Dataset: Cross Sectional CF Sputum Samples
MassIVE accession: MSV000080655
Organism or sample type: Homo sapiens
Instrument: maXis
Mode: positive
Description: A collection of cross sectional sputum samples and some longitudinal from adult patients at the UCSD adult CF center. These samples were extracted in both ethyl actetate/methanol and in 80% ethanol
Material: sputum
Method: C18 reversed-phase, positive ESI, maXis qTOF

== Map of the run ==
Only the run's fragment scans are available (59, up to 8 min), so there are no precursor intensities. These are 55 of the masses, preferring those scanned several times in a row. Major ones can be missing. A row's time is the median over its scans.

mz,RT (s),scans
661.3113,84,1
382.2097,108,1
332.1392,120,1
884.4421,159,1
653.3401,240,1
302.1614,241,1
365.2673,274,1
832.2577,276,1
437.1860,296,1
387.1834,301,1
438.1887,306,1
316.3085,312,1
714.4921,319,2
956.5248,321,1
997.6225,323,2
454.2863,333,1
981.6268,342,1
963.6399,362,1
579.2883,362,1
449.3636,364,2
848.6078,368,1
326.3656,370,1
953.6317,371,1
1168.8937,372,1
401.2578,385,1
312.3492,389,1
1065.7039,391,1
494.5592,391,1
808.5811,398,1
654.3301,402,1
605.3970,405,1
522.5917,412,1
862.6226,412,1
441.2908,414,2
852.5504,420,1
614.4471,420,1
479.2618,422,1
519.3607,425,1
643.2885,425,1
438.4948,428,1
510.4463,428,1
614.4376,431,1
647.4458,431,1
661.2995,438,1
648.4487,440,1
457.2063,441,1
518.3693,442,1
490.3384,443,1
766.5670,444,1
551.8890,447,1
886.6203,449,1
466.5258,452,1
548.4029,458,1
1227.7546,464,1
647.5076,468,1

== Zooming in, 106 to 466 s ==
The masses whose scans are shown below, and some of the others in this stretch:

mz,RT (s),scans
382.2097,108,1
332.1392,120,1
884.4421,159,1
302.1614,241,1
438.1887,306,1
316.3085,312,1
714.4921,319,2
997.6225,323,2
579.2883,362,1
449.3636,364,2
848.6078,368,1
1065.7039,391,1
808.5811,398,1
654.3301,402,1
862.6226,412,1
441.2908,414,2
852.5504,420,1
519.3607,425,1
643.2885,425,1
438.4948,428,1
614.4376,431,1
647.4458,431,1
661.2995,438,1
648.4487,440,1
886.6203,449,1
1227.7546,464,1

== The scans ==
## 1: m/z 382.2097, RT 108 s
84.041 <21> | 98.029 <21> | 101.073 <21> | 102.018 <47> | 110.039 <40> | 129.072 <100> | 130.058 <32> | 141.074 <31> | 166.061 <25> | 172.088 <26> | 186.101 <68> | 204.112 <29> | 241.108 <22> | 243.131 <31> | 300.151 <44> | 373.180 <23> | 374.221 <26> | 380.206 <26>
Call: By mass alone: 102.018 C3H4NO3+. No confident formula. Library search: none.

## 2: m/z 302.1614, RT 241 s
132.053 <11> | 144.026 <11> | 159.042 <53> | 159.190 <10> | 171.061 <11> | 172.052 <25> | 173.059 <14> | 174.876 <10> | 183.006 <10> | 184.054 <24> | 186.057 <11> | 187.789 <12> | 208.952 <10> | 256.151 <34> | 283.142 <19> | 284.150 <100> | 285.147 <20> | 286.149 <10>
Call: Neutral losses: H2O to 284.150. No confident formula. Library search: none.

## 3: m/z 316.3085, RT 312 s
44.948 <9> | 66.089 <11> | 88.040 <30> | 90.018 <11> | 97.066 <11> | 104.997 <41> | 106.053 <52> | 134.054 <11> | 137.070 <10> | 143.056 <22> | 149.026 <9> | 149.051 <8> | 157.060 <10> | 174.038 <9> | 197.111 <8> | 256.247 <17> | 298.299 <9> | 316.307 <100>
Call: Neutral losses: H2O to 298.299. By mass alone: 88.040 C3H6NO2+. No confident formula. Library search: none.

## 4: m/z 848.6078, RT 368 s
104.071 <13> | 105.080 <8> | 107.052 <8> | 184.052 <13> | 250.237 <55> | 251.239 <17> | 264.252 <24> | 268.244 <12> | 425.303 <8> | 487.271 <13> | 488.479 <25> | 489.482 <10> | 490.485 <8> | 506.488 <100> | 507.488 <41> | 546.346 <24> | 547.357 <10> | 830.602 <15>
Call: Ion formula C45H86NO13+; adduct and structure open.

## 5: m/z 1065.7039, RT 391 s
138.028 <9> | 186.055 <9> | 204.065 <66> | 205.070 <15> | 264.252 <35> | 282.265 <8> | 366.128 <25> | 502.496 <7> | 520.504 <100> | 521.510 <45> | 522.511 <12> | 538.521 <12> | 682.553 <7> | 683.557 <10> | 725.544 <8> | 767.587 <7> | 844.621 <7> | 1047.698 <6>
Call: Ion C54H101N2O18+, likely [M+H]+ of C54H100N2O18; structure open. Much of the strong signal is not assigned to this ion.

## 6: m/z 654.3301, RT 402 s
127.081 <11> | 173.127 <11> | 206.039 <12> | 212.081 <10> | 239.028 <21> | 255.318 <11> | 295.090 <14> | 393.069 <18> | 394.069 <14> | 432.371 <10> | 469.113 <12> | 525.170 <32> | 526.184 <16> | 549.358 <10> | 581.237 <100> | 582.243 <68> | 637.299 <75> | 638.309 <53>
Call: Ion formula probably C33H54NO8P2+. The call may need more than this one scan.

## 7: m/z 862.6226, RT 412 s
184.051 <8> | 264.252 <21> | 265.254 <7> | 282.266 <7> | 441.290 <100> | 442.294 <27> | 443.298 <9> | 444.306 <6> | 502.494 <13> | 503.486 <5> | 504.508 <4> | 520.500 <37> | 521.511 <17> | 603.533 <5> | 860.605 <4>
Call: Probably Hex2Cer 34:1;O2, C46H87NO13, as [M+H]+. (p = 0.74).
Peak assignments:
- 603.533 C39H71O4+
- 502.494 C34H64NO+
- 441.290 C27H39NO4+•

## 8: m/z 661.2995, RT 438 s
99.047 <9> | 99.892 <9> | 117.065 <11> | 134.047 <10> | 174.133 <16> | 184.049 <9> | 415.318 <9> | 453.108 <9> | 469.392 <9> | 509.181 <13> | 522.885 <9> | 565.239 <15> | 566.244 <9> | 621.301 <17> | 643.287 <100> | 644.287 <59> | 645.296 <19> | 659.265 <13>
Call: Neutral losses: H2O to 643.287. By mass alone: 117.065 C4H9N2O2+. No confident formula. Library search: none.

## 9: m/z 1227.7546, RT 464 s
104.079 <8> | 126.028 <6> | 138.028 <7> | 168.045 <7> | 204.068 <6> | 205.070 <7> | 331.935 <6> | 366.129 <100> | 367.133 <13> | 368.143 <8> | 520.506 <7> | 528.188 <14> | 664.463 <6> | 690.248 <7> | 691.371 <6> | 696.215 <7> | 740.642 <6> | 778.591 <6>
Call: Ion formula probably C60H111N2O23+. (p = 0.58).
Peak assignments:
- 740.642 C44H86NO7+
- 368.143 C28H18N+
- 366.129 C28H16N+
- 205.070 C8H13O6+
- 168.045 C11H6NO+
Possible structures for C60H110N2O23 [M+H]+ (probability):
- Gb4Cer d18:1/16:0, CCCCCCCCCCCCCC=CC(O)C(COC1OC(CO)C(OC2OC(CO)C(OC3OC(CO)C(O)C(OC4OC(CO)C(O)C(O)C4NC(C)=O)C3O)C(O)C2O)C(O)C1O)NC(=O)CCCCCCCCCCCCCCC 0.22
- GA1 d18:1/16:0, CCCCCCCCCCCCCC=CC(O)C(COC1OC(CO)C(OC2OC(CO)C(OC3OC(CO)C(O)C(OC4OC(CO)C(O)C(O)C4O)C3NC(C)=O)C(O)C2O)C(O)C1O)NC(=O)CCCCCCCCCCCCCCC 0.06
- iGb4Cer d18:1/16:0, CCCCCCCCCCCCCC=CC(O)C(COC1OC(CO)C(OC2OC(CO)C(O)C(OC3OC(CO)C(O)C(OC4OC(CO)C(O)C(O)C4NC(C)=O)C3O)C2O)C(O)C1O)NC(=O)CCCCCCCCCCCCCCC 0.05
- other 0.67

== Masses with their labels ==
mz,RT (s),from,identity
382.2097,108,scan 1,unlabelled
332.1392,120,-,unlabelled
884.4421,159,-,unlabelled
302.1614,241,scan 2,unlabelled
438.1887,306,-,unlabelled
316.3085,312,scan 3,unlabelled
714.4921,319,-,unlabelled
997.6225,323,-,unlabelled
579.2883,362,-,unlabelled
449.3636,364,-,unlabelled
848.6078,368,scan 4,probably C45H86NO13+
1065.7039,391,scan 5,probably C54H100N2O18 [M+H]+ (the spectrum may be mixed)
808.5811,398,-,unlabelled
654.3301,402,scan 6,tentatively C33H54NO8P2+
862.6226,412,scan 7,"likely Hex2Cer 34:1;O2, C46H87NO13 [M+H]+"
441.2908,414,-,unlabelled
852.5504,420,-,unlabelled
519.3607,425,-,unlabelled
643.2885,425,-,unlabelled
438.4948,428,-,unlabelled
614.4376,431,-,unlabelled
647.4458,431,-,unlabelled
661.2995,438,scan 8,unlabelled
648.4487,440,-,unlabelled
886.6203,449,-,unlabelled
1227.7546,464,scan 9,tentatively C60H111N2O23+